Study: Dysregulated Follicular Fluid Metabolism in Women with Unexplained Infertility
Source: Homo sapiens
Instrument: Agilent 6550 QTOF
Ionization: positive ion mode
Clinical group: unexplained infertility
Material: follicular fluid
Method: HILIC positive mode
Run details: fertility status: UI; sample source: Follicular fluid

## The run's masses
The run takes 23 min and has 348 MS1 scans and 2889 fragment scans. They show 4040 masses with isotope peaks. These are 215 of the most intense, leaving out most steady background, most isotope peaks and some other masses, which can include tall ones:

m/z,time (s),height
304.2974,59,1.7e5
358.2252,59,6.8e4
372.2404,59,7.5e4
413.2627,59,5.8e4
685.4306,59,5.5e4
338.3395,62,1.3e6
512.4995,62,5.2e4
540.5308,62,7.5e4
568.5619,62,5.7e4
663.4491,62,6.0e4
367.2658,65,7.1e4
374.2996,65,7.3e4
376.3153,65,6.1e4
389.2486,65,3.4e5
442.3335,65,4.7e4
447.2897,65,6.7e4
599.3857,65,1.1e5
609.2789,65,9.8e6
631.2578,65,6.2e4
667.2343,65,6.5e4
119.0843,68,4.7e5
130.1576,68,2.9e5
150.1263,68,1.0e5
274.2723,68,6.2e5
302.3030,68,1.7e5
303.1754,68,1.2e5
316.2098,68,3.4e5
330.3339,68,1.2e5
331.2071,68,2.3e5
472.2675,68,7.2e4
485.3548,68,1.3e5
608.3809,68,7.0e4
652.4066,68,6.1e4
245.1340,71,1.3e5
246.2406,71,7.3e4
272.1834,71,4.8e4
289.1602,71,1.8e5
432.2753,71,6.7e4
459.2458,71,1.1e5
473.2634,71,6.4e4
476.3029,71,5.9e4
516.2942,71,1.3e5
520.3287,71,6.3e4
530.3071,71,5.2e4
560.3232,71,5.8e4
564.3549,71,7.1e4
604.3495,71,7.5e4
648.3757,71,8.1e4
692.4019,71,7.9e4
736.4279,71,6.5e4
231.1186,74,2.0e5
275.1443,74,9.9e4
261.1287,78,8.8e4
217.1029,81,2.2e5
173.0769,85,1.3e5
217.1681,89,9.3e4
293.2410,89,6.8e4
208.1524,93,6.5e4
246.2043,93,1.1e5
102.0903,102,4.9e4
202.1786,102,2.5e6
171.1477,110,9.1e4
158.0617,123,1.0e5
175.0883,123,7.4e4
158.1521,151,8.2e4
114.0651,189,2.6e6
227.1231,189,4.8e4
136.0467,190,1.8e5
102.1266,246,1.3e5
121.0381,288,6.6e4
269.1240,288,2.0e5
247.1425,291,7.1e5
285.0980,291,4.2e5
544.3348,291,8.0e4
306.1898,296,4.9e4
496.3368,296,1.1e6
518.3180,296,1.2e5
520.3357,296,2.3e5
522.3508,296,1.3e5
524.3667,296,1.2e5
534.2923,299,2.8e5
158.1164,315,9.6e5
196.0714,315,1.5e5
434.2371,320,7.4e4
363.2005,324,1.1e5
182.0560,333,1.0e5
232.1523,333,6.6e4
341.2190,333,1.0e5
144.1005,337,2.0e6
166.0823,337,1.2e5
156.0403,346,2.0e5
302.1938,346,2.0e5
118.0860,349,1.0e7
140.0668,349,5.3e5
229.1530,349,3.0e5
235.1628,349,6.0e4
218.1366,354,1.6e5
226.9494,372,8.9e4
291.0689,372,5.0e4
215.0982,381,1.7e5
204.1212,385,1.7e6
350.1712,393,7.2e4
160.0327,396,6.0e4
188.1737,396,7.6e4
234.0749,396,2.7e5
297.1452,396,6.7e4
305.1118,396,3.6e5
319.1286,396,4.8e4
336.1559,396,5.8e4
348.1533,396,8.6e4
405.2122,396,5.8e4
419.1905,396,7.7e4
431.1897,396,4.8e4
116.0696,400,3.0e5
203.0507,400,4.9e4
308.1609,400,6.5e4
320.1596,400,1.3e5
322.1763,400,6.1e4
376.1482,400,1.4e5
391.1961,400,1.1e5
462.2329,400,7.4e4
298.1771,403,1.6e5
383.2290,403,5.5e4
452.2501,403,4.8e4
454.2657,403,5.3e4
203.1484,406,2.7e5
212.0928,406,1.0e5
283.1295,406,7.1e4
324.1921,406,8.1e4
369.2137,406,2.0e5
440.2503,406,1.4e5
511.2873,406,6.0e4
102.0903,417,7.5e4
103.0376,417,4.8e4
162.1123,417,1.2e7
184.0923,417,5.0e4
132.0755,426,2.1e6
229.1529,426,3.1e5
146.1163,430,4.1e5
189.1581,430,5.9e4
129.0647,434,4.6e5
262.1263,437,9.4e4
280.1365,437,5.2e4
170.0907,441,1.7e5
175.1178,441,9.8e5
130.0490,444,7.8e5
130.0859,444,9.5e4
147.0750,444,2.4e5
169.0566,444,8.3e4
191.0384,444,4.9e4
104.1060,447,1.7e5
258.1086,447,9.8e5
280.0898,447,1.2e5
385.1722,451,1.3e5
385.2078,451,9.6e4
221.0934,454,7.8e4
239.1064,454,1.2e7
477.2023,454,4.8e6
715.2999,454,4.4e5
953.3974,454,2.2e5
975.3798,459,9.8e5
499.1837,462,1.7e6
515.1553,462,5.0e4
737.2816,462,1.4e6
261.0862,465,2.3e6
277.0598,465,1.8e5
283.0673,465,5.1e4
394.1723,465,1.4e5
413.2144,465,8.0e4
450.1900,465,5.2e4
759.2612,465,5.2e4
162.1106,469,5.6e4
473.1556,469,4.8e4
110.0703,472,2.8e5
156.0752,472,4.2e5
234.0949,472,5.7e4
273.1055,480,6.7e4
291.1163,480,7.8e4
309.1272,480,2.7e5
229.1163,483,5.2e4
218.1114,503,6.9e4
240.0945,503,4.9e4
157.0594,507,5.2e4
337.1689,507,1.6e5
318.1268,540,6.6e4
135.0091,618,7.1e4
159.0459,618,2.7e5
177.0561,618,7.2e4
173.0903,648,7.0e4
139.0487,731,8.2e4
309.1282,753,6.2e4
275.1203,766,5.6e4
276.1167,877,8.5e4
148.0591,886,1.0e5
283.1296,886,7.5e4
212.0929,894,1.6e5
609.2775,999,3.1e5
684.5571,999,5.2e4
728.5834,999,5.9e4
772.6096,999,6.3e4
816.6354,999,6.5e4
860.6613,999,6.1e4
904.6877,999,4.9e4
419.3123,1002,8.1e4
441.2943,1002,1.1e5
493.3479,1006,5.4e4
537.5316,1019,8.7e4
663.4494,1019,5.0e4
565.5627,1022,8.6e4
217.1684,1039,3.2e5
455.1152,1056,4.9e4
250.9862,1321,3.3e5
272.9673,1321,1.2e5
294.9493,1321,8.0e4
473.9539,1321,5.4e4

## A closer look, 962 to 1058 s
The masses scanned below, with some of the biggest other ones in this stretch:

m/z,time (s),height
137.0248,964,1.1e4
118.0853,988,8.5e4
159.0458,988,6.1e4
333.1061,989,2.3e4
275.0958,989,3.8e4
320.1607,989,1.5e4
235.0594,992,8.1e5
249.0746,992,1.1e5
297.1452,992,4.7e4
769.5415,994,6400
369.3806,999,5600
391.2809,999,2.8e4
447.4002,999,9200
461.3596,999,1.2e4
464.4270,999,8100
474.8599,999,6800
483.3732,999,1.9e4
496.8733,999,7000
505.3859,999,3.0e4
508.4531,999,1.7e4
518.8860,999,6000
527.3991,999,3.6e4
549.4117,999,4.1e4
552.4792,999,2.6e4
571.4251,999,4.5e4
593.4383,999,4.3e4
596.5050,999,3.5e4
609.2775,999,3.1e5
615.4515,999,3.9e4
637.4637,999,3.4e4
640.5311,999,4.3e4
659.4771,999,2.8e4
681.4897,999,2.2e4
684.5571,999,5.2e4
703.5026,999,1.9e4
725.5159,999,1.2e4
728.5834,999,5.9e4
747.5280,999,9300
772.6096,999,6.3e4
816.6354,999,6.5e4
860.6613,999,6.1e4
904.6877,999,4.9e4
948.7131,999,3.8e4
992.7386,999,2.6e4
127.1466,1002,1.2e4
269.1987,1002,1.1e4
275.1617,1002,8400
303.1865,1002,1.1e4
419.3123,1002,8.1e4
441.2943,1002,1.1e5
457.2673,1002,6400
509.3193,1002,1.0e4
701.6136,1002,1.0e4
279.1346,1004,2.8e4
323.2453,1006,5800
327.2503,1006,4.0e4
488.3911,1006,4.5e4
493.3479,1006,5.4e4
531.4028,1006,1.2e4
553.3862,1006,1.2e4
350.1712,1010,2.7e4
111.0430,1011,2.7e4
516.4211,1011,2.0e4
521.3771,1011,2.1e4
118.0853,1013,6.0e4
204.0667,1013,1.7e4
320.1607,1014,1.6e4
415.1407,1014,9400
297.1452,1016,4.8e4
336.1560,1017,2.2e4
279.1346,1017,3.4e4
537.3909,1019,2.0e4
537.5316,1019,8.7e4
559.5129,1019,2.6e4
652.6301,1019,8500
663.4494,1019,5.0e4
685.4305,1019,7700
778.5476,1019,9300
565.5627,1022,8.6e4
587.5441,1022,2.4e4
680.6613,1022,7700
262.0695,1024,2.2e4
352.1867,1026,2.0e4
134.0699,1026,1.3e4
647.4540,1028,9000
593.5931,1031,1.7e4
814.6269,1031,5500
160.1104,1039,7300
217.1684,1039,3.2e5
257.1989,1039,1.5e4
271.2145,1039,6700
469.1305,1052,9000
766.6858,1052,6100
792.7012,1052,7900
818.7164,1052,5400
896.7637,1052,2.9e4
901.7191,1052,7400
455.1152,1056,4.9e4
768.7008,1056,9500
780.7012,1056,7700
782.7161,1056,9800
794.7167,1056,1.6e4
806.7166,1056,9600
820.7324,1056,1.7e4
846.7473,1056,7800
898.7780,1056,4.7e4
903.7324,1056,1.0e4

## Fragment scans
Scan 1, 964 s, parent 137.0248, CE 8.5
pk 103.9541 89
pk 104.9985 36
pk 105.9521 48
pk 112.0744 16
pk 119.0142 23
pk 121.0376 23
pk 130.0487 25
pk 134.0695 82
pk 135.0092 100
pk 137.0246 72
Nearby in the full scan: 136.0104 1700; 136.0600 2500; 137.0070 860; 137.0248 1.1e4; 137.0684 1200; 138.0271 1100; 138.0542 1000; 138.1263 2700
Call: Mass differences fit H2O to 119.0142, CH4O to 104.9985. Formula: undetermined. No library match.

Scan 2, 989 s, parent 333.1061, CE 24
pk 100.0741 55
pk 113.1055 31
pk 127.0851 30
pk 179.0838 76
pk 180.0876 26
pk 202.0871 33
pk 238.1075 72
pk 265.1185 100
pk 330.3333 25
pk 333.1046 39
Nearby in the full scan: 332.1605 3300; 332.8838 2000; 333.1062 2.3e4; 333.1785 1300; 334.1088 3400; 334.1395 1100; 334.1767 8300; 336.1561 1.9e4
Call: Small ions: 113.1055 C6H13N2+. Formula: undetermined. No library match.

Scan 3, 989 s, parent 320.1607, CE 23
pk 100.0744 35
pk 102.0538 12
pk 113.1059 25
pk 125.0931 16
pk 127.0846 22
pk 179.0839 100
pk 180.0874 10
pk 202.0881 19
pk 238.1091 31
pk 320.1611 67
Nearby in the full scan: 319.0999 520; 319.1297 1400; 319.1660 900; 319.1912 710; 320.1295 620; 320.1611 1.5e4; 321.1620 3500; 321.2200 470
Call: Small ions: 113.1059 C6H13N2+, 102.0538 C4H8NO2+. Formula: undetermined. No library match.

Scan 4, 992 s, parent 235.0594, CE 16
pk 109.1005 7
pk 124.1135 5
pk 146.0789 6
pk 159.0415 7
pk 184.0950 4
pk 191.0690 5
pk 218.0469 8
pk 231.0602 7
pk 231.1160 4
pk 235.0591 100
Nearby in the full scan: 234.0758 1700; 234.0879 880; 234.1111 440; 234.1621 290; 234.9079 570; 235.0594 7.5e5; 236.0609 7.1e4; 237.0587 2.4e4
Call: Mass differences fit CO2 to 191.0690. Formula: undetermined. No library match.

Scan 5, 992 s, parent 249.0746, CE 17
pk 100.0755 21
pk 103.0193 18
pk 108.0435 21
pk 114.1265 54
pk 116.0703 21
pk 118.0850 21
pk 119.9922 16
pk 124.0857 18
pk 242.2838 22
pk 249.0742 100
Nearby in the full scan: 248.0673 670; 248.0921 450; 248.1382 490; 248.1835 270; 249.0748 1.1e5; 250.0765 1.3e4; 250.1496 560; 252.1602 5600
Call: Small ions: 124.0857 C6H10N3+, 118.0850 C5H12NO2+, 116.0703 C5H10NO2+, 100.0755 C5H10NO+. Formula: undetermined. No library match.

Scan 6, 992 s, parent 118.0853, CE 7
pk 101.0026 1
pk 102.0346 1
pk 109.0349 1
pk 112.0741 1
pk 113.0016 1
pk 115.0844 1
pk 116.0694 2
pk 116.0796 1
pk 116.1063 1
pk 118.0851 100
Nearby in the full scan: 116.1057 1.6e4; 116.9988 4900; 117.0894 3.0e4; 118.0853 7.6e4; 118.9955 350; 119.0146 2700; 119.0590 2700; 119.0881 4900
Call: Ion formula probably C5H12NO2+.

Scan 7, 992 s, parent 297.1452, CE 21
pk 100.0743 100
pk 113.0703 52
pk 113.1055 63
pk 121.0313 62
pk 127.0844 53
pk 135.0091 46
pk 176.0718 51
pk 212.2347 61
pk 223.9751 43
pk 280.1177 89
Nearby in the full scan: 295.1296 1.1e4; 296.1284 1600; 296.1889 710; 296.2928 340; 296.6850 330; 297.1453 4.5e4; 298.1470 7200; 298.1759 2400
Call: Mass differences fit NH3 to 280.1177. Small ions: 113.1055 C6H13N2+, 113.0703 C5H9N2O+. Ranked ion formulas (unconfirmed): C11H25N2O5S+, score 0.39. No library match.

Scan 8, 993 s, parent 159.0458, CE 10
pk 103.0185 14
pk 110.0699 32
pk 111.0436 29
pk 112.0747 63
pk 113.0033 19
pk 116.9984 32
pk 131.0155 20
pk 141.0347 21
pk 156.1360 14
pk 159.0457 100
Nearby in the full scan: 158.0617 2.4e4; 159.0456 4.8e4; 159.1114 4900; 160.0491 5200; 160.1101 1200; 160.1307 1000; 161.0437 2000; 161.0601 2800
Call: Mass differences fit H2O to 141.0347, C2H4 to 131.0155, C3H6 to 116.9984, CH4S to 111.0436. Small ions: 111.0436 C6H7O2+, 110.0699 C5H8N3+. Commonly read as 110.0699 (histidine immonium), though other structures fit. Formula: undetermined. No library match.

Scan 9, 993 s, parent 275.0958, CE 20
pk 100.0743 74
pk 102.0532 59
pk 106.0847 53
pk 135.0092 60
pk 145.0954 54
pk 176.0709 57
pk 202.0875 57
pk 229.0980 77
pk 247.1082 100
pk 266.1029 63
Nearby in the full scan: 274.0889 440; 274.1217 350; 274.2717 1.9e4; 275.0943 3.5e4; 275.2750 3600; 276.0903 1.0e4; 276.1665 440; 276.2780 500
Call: Small ions: 145.0954 C6H13N2O2+, 106.0847 C4H12NO2+, 102.0532 C4H8NO2+. Formula: undetermined. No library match.

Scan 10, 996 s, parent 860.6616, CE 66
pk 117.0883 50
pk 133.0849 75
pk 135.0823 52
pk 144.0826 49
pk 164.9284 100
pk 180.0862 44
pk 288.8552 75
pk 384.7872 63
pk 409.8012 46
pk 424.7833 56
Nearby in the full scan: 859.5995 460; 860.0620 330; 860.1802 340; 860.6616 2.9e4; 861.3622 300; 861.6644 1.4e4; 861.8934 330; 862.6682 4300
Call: Formula: undetermined. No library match.

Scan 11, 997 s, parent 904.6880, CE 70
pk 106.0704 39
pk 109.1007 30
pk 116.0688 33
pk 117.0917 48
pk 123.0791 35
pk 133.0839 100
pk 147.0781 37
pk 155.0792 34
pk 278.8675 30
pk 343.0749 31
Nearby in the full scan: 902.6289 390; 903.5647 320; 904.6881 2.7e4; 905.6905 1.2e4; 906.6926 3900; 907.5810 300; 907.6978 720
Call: Small ions: 116.0688 C5H10NO2+, 109.1007 C8H13+. Formula: undetermined. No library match.

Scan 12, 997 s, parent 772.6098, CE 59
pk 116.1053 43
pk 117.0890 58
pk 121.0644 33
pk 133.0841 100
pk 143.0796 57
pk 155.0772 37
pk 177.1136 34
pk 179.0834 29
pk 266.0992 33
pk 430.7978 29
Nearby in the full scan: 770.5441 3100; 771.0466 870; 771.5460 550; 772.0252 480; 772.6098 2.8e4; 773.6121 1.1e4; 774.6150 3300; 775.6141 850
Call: Ion formula probably C40H86NO12+. The call may need more than this one scan. Much of the strong signal is not assigned to this ion.

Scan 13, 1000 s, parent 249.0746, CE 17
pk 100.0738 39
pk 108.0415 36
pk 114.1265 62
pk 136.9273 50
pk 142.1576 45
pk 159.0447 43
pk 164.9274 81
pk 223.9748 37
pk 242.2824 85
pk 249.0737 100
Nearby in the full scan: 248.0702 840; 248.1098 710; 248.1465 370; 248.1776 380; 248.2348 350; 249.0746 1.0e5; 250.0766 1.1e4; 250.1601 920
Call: Formula: undetermined. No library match.

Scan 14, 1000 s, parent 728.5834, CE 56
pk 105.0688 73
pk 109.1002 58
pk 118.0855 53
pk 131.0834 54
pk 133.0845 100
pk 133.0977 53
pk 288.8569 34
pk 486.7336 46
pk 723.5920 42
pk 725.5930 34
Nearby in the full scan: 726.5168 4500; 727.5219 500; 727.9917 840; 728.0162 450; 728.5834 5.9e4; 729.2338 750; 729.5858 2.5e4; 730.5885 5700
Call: Small ions: 118.0855 C5H12NO2+, 109.1002 C8H13+, 105.0688 C8H9+. Formula: undetermined. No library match.

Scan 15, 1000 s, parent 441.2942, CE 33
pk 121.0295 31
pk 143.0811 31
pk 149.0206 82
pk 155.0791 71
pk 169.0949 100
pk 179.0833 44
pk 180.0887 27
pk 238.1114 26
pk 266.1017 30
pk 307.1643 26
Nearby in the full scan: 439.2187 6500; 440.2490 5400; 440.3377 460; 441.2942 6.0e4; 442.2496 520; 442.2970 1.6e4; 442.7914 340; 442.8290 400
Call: Ion formula probably C26H42NaO4+. Another ion of the same compound would help confirm this. Much of the strong signal is not assigned to this ion.

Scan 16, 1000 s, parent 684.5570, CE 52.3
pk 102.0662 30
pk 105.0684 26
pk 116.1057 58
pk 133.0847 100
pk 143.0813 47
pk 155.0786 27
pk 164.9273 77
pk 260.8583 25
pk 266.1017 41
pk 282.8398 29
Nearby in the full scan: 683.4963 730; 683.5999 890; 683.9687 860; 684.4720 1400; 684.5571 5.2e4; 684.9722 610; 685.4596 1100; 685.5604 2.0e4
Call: Ion formula probably C36H78NO10+. The call may need more than this one scan. Much of the strong signal is not assigned to this ion.

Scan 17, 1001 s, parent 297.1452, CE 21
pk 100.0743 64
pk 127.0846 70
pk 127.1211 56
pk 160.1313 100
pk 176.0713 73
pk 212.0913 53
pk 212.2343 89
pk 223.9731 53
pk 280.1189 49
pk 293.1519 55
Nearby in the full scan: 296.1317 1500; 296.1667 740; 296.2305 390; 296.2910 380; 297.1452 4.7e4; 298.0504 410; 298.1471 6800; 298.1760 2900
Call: Mass differences fit NH3 to 280.1189. Small ions: 127.1211 C7H15N2+. Formula: undetermined. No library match.

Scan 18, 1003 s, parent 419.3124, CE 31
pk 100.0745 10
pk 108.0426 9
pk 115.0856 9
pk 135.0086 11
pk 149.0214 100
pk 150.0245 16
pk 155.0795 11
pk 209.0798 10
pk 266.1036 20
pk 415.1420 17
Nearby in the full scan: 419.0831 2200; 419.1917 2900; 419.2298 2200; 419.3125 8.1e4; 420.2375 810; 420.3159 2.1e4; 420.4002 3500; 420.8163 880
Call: Comes out with scan 15, and together they fit one molecule, C26H42O4, as [M+Na]+ there and [M+H]+ here. The ion is then C26H43O4+.
Assigned peaks: 149.0214 C8H5O3+ | 209.0798 C11H13O4+

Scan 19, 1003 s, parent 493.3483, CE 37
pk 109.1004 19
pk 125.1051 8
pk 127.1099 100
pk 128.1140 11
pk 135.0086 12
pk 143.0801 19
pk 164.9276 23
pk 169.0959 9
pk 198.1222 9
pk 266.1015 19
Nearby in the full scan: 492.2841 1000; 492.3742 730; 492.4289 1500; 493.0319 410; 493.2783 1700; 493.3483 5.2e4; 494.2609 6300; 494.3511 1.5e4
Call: Ion formula probably C27H50NaO6+. Another ion of the same compound would help confirm this.
Assigned peaks: 109.1004 C8H13+ | 127.1099 C8H15O+

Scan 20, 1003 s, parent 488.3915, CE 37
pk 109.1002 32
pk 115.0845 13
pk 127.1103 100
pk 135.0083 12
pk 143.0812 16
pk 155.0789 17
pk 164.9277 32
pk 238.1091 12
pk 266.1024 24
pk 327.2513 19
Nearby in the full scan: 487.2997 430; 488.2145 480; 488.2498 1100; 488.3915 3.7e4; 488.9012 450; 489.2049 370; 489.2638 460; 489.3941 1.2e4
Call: Ion formula probably C27H54NO6+.
Assigned peaks: 109.1002 C8H13+ | 127.1103 C8H15O+ | 327.2513 C19H35O4+

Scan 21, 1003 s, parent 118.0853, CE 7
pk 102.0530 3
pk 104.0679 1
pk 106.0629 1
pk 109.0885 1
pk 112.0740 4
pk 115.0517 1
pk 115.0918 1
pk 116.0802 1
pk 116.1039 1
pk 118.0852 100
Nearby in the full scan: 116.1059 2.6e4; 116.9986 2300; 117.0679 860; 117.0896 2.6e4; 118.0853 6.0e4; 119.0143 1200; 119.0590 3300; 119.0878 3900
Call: Ion formula probably C5H12NO2+.

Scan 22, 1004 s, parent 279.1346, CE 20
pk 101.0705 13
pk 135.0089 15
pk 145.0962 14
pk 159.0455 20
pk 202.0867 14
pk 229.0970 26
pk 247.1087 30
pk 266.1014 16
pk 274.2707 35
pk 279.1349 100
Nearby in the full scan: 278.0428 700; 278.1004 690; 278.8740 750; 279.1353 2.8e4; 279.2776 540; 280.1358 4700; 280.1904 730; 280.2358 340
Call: Mass differences fit CH4O to 247.1087. Small ions: 101.0705 C4H9N2O+. Formula: undetermined. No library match.

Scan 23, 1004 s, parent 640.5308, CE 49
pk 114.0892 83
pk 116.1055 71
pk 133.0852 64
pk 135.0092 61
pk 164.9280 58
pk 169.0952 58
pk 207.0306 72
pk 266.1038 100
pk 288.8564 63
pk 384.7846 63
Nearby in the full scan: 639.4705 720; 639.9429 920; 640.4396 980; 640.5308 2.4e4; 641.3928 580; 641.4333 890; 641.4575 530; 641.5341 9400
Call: Small ions: 133.0852 C6H13O3+. Commonly read as 133.0852 (polyethylene glycol unit), though other structures fit. Formula: undetermined. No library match.

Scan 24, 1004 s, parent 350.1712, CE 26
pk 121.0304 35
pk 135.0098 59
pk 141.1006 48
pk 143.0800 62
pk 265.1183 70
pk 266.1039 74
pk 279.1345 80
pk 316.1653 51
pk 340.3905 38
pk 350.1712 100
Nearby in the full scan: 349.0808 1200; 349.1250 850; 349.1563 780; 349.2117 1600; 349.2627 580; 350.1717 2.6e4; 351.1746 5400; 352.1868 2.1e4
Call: Small ions: 143.0800 C6H11N2O2+. Ranked ion formulas (unconfirmed): C14H28N3O5S+, score 0.11. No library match.

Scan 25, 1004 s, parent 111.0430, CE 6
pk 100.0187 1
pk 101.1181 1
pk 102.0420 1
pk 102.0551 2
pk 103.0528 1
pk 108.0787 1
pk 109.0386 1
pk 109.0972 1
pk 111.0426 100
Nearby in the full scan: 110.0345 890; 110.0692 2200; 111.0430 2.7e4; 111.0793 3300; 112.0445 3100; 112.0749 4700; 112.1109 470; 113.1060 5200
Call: Ion formula probably C6H7O2+. May be an in-source fragment.

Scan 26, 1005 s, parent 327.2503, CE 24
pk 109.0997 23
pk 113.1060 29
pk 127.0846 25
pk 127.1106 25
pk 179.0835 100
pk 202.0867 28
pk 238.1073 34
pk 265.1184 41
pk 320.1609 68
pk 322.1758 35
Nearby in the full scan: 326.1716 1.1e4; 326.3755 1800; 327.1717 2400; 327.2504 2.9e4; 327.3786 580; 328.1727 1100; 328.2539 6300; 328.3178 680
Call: Appears at about the same time as scan 20, whose fragments include this mass, so it may be a piece broken off in the ion source. Without that clue: Small ions: 113.1060 C6H13N2+, 109.0997 C8H13+. Formula: undetermined. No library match.

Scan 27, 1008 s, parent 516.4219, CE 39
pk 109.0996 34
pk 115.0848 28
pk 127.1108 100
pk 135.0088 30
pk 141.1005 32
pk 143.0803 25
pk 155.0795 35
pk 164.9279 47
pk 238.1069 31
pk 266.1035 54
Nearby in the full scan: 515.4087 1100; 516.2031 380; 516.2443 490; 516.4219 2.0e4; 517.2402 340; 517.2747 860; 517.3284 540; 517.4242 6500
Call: Small ions: 143.0803 C6H11N2O2+, 127.1108 C8H15O+, 115.0848 C5H11N2O+, 109.0996 C8H13+. Formula: undetermined. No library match.

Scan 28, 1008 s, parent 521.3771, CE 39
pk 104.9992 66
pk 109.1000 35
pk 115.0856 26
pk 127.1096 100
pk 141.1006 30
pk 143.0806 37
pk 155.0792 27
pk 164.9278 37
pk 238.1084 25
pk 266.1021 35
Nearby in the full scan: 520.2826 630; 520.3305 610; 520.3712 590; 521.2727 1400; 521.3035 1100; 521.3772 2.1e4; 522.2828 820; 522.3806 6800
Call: Ion formula probably C29H54NaO6+. The call may need more than this one scan. Much of the strong signal is not assigned to this ion.

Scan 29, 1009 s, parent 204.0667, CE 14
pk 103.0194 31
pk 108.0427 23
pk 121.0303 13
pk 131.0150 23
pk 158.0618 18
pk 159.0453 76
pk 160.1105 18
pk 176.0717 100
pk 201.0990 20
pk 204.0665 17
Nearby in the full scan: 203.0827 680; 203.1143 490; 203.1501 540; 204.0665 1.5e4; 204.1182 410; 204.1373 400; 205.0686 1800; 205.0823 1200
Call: Mass differences fit CO to 176.0717, CH3NO to 159.0453, CH2O2 to 158.0618. Ranked ion formulas (unconfirmed): C8H14NO3S+, score 0.65. If C8H14NO3S+: peaks explained: 176.0717 C7H14NO2S+, 159.0453 C7H11O2S+, 158.0618 C7H12NOS+, 131.0150 C5H7O2S+, 121.0303 C4H9O2S+, 108.0427 C6H6NO+, 103.0194 C4H7OS+. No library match.

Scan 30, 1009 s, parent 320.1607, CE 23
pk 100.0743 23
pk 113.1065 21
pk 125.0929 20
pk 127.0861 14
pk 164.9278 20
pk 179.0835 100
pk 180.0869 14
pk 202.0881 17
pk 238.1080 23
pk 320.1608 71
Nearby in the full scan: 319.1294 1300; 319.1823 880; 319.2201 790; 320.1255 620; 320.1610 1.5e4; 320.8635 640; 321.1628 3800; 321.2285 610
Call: Small ions: 127.0861 C6H11N2O+, 113.1065 C6H13N2+. Ranked ion formulas (unconfirmed): C13H26N3O4S+, score 0.09. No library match.

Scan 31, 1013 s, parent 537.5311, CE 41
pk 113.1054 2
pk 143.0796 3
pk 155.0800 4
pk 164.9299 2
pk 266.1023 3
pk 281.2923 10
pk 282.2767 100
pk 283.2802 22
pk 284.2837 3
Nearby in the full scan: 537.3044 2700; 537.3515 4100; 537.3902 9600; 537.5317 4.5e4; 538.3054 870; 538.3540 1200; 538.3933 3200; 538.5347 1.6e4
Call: [M+H]+ of C34H68N2O2; a weak lead is N-[2-(hexadecanoylamino)ethyl]hexadecanamide, CCCCCCCCCCCCCCCC(=O)NCCNC(=O)CCCCCCCCCCCCCCC or something close to it.
Assigned peaks: 281.2923 C18H37N2+ | 282.2767 C18H36NO+

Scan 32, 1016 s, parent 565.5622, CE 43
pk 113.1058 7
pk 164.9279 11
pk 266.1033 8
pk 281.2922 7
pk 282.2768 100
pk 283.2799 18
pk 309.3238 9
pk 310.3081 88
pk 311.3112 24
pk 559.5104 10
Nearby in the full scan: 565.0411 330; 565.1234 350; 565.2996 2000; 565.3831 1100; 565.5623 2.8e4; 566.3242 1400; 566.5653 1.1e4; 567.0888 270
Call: [M+H]+ of C36H72N2O2; a weak lead is N-[2-(hexadecanoylamino)ethyl]octadecanamide, CCCCCCCCCCCCCCCCCC(=O)NCCNC(=O)CCCCCCCCCCCCCCC or something close to it. Class: Fatty Acyls.
Assigned peaks: 113.1058 C6H13N2+ | 281.2922 C18H37N2+ | 282.2768 C18H36NO+ | 309.3238 C20H41N2+ | 310.3081 C20H40NO+

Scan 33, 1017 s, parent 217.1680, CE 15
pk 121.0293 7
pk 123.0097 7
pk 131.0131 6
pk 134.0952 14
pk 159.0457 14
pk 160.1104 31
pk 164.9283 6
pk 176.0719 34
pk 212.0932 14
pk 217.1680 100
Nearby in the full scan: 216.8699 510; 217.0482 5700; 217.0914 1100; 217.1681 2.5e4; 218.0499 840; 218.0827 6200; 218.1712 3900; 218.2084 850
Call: Small ions: 160.1104 C11H14N+, 134.0952 C9H12N+. Formula: undetermined. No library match.

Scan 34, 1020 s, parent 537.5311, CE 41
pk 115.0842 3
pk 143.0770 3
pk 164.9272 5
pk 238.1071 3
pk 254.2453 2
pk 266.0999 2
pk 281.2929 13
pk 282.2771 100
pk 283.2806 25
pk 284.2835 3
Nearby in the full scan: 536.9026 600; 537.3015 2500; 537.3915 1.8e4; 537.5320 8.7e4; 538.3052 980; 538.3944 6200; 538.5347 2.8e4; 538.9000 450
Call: Ion formula C34H69N2O2+; adduct and structure open. This scan alone may not settle the call.
Assigned peaks: 281.2929 C18H37N2+ | 282.2771 C18H36NO+

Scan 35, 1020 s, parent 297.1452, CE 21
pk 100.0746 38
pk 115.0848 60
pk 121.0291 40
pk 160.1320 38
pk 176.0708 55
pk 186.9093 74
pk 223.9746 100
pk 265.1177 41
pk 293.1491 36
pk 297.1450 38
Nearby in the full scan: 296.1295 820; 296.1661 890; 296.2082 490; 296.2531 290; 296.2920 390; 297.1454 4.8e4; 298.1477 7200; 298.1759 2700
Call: Ion formula probably C19H21O3+. The call may need more than this one scan. Much of the strong signal is not assigned to this ion.

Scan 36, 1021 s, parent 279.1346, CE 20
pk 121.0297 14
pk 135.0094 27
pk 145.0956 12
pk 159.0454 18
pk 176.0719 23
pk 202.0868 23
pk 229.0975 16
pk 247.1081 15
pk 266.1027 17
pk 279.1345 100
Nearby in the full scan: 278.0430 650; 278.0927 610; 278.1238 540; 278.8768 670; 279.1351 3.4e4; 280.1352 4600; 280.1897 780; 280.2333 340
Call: Mass differences fit CH4O to 247.1081. Ranked ion formulas (unconfirmed): C11H23N2O4S+, score 0.75. The first would be C11H22N2O4S as [M+H]+. If C11H23N2O4S+: assigned product ions: 247.1081 C10H19N2O3S+, 229.0975 C10H17N2O2S+, 202.0868 C9H16NO2S+, 176.0719 C7H14NO2S+, 159.0454 C7H11O2S+, 145.0956 C6H13N2O2+. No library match.

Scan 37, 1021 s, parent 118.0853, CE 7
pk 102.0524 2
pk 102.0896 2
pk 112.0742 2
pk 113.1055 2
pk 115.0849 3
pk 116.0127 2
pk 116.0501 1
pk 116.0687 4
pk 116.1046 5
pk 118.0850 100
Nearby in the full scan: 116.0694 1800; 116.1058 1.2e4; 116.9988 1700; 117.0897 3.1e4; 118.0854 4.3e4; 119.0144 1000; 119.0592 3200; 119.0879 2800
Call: Ion formula C5H12NO2+; adduct and structure open. This scan alone may not settle the call.

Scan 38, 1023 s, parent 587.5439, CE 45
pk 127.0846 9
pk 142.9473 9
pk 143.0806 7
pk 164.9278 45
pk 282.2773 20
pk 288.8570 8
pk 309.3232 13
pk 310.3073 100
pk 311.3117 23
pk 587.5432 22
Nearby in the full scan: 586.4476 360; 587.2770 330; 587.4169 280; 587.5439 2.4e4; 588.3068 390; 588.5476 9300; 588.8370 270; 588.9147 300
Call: Comes out with scan 32, and the two masses fit one molecule, C36H72N2O2, as [M+H]+ there and [M+Na]+ here. [M+Na]+ of C36H72N2O2; a weak lead is N-[2-(hexadecanoylamino)ethyl]octadecanamide, CCCCCCCCCCCCCCCCCC(=O)NCCNC(=O)CCCCCCCCCCCCCCC or something close to it. Another ion of the same compound would help confirm this.
Assigned peaks: 127.0846 C6H11N2O+ | 143.0806 C6H11N2O2+ | 282.2773 C18H36NO+ | 309.3232 C20H41N2+ | 310.3073 C20H40NO+ | 587.5432 C36H72N2NaO2+ (precursor)

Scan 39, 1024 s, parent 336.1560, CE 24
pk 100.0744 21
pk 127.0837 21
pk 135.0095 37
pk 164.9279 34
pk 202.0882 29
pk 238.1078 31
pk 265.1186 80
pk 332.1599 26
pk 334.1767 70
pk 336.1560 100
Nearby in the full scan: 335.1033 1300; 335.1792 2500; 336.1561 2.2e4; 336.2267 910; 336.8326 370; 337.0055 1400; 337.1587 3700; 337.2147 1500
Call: Formula: undetermined. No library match.

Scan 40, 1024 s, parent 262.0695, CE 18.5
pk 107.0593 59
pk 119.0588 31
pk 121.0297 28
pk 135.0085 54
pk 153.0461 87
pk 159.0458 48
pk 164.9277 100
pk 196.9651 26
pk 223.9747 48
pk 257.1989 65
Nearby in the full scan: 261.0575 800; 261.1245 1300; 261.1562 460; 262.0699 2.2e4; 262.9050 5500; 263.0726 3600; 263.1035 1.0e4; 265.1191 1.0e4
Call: Small ions: 119.0588 C7H7N2+, 107.0593 C6H7N2+. Formula: undetermined. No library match.

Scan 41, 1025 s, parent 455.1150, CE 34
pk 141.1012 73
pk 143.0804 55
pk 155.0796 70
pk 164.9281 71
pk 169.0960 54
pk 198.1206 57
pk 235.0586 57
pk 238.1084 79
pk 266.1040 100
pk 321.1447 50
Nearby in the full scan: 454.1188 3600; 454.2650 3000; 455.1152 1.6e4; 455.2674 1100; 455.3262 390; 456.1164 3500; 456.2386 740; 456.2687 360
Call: Small ions: 143.0804 C6H11N2O2+, 141.1012 C7H13N2O+. Ranked ion formulas (unconfirmed): C13H23N6O10S+, score 0.10. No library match.

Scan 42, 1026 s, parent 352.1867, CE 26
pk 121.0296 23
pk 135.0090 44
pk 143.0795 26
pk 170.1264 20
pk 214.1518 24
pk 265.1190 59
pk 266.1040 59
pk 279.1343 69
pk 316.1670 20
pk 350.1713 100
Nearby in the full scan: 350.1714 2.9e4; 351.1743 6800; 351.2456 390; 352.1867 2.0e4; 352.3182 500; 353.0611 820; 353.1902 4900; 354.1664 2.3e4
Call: Mass differences fit 2 H2O to 316.1670. Small ions: 143.0795 C6H11N2O2+. Formula: undetermined. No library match.

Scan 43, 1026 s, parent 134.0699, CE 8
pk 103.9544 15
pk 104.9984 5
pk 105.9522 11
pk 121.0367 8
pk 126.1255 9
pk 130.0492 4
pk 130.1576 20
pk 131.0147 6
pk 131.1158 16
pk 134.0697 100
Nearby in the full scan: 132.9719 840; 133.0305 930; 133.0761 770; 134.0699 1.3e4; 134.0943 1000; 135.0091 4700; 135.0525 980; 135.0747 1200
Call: Formula: undetermined. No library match.

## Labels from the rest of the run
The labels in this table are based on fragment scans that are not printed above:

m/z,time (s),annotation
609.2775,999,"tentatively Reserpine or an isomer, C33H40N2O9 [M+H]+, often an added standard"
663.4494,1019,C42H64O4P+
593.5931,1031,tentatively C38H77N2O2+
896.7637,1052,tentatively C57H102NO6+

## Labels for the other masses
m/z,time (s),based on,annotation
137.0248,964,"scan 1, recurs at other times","no label (perhaps background, or a peak's tail)"
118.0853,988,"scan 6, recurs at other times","tentatively C5H12NO2+ (perhaps background, or a peak's tail)"
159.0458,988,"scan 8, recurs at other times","no label (perhaps background, or a peak's tail)"
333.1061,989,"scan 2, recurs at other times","no label (perhaps background, or a peak's tail)"
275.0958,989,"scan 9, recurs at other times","no label (perhaps background, or a peak's tail)"
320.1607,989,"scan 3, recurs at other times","no label (perhaps background, or a peak's tail)"
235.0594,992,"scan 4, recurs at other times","no label (perhaps background, or a peak's tail)"
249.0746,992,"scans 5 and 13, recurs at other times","no label (perhaps background, or a peak's tail)"
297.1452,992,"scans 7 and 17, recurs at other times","no label (perhaps background, or a peak's tail)"
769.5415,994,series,"probably a PEG-type polymer or detergent, in a series 44.026 Da apart in neutral mass"
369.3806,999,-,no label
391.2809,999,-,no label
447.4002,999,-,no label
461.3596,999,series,"probably a PEG-type polymer or detergent, in a series 44.026 Da apart in neutral mass"
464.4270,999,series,"probably a PEG-type polymer or detergent, in a series 44.026 Da apart in neutral mass"
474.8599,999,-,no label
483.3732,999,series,"probably a PEG-type polymer or detergent, in a series 44.026 Da apart in neutral mass"
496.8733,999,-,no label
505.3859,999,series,"probably a PEG-type polymer or detergent, in a series 44.026 Da apart in neutral mass"
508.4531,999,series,"probably a PEG-type polymer or detergent, in a series 44.026 Da apart in neutral mass"
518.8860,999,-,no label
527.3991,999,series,"probably a PEG-type polymer or detergent, in a series 44.026 Da apart in neutral mass"
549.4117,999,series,"probably a PEG-type polymer or detergent, in a series 44.026 Da apart in neutral mass"
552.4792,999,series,"probably a PEG-type polymer or detergent, in a series 44.026 Da apart in neutral mass"
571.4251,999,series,"probably a PEG-type polymer or detergent, in a series 44.026 Da apart in neutral mass"
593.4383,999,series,"probably a PEG-type polymer or detergent, in a series 44.026 Da apart in neutral mass"
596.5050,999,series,"probably a PEG-type polymer or detergent, in a series 44.026 Da apart in neutral mass"
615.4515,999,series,"probably a PEG-type polymer or detergent, in a series 44.026 Da apart in neutral mass"
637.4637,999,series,"probably a PEG-type polymer or detergent, in a series 44.026 Da apart in neutral mass"
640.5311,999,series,"probably a PEG-type polymer or detergent, in a series 44.026 Da apart in neutral mass"
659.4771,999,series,"probably a PEG-type polymer or detergent, in a series 44.026 Da apart in neutral mass"
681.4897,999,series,"probably a PEG-type polymer or detergent, in a series 44.026 Da apart in neutral mass"
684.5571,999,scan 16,"tentatively C36H78NO10+ (the spectrum may be mixed), in a PEG-type series, so probably a contaminant"
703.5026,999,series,"probably a PEG-type polymer or detergent, in a series 44.026 Da apart in neutral mass"
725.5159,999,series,"probably a PEG-type polymer or detergent, in a series 44.026 Da apart in neutral mass"
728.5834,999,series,"probably a PEG-type polymer or detergent, in a series 44.026 Da apart in neutral mass"
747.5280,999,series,"probably a PEG-type polymer or detergent, in a series 44.026 Da apart in neutral mass"
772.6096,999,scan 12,"tentatively C40H86NO12+ (the spectrum may be mixed), in a PEG-type series, so probably a contaminant"
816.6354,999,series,"probably a PEG-type polymer or detergent, in a series 44.026 Da apart in neutral mass"
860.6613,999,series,"probably a PEG-type polymer or detergent, in a series 44.026 Da apart in neutral mass"
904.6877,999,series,"probably a PEG-type polymer or detergent, in a series 44.026 Da apart in neutral mass"
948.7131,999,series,"probably a PEG-type polymer or detergent, in a series 44.026 Da apart in neutral mass"
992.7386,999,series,"probably a PEG-type polymer or detergent, in a series 44.026 Da apart in neutral mass"
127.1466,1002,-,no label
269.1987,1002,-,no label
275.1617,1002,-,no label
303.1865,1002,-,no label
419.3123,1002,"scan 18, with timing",probably [M+H]+ of the molecule that gives 441.2943 (tentatively C26H42O4)
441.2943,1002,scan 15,"tentatively C26H42NaO4+ (the spectrum may be mixed), which with 419.3123 and 457.2673 fits [M+Na]+ of C26H42O4"
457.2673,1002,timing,probably [M+K]+ of the molecule that gives 441.2943 (tentatively C26H42O4)
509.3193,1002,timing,probably [M+K]+ of the molecule that gives 488.3911 (tentatively C27H50O6)
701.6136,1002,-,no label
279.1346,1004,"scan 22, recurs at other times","no label (perhaps background, or a peak's tail)"
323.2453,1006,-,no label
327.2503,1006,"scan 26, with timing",probably an in-source fragment of the molecule that gives 488.3911 (tentatively C27H50O6)
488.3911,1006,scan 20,"tentatively C27H54NO6+, which with 493.3479, 509.3193 and 327.2503 fits [M+NH4]+ of C27H50O6"
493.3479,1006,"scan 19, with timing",probably [M+Na]+ of the molecule that gives 488.3911 (tentatively C27H50O6)
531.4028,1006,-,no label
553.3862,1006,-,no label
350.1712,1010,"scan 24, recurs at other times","no label (perhaps background, or a peak's tail)"
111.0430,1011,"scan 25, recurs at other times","tentatively C6H7O2+ (perhaps background, or a peak's tail)"
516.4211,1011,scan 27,no label
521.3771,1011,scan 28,tentatively C29H54NaO6+ (the spectrum may be mixed)
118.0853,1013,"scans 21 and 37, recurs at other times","tentatively C5H12NO2+ (perhaps background, or a peak's tail)"
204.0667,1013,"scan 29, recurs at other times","no label (perhaps background, or a peak's tail)"
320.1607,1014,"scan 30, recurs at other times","no label (perhaps background, or a peak's tail)"
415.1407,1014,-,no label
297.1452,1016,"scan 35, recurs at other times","tentatively C19H21O3+ (the spectrum may be mixed) (perhaps background, or a peak's tail)"
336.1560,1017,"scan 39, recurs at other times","no label (perhaps background, or a peak's tail)"
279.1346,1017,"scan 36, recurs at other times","no label (perhaps background, or a peak's tail)"
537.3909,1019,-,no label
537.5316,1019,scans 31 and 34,"tentatively N-[2-(hexadecanoylamino)ethyl]hexadecanamide or an isomer, C34H68N2O2 [M+H]+, usually a lab contaminant"
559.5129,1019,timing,"probably [M+Na]+ of the molecule that gives 537.5316 (tentatively N-[2-(hexadecanoylamino)ethyl]hexadecanamide or an isomer), usually a lab contaminant"
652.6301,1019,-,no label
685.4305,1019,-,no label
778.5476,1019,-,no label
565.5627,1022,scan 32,"tentatively N-[2-(hexadecanoylamino)ethyl]octadecanamide or an isomer, C36H72N2O2 [M+H]+, usually a lab contaminant"
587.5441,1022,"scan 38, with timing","probably [M+Na]+ of the molecule that gives 565.5627 (tentatively N-[2-(hexadecanoylamino)ethyl]octadecanamide or an isomer), usually a lab contaminant"
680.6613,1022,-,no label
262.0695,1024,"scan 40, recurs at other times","no label (perhaps background, or a peak's tail)"
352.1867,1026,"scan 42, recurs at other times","no label (perhaps background, or a peak's tail)"
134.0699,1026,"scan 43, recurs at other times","no label (perhaps background, or a peak's tail)"
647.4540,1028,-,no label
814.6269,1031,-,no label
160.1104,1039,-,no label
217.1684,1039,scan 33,no label
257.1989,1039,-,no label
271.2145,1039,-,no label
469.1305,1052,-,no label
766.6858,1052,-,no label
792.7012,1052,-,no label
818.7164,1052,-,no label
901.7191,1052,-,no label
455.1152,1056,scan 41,no label
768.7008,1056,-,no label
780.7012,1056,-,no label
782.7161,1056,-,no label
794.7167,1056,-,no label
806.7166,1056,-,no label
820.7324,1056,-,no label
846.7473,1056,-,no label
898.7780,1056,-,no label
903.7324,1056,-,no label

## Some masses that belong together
- At 1002 s, 3 masses probably come from one molecule, C26H42O4: 441.2943 [M+Na]+, 419.3123 [M+H]+ and 457.2673 [M+K]+.
- At 1006 s, 4 masses probably come from one molecule, C27H50O6: 488.3911 [M+NH4]+, 493.3479 [M+Na]+, 509.3193 [M+K]+ and 327.2503 fragment.
- At 1019 s, 2 masses probably come from one molecule, tentatively N-[2-(hexadecanoylamino)ethyl]hexadecanamide or an isomer (C34H68N2O2), usually a lab contaminant: 537.5316 [M+H]+ and 559.5129 [M+Na]+.
- At 1022 s, 2 masses probably come from one molecule, tentatively N-[2-(hexadecanoylamino)ethyl]octadecanamide or an isomer (C36H72N2O2), usually a lab contaminant: 565.5627 [M+H]+ and 587.5441 [M+Na]+.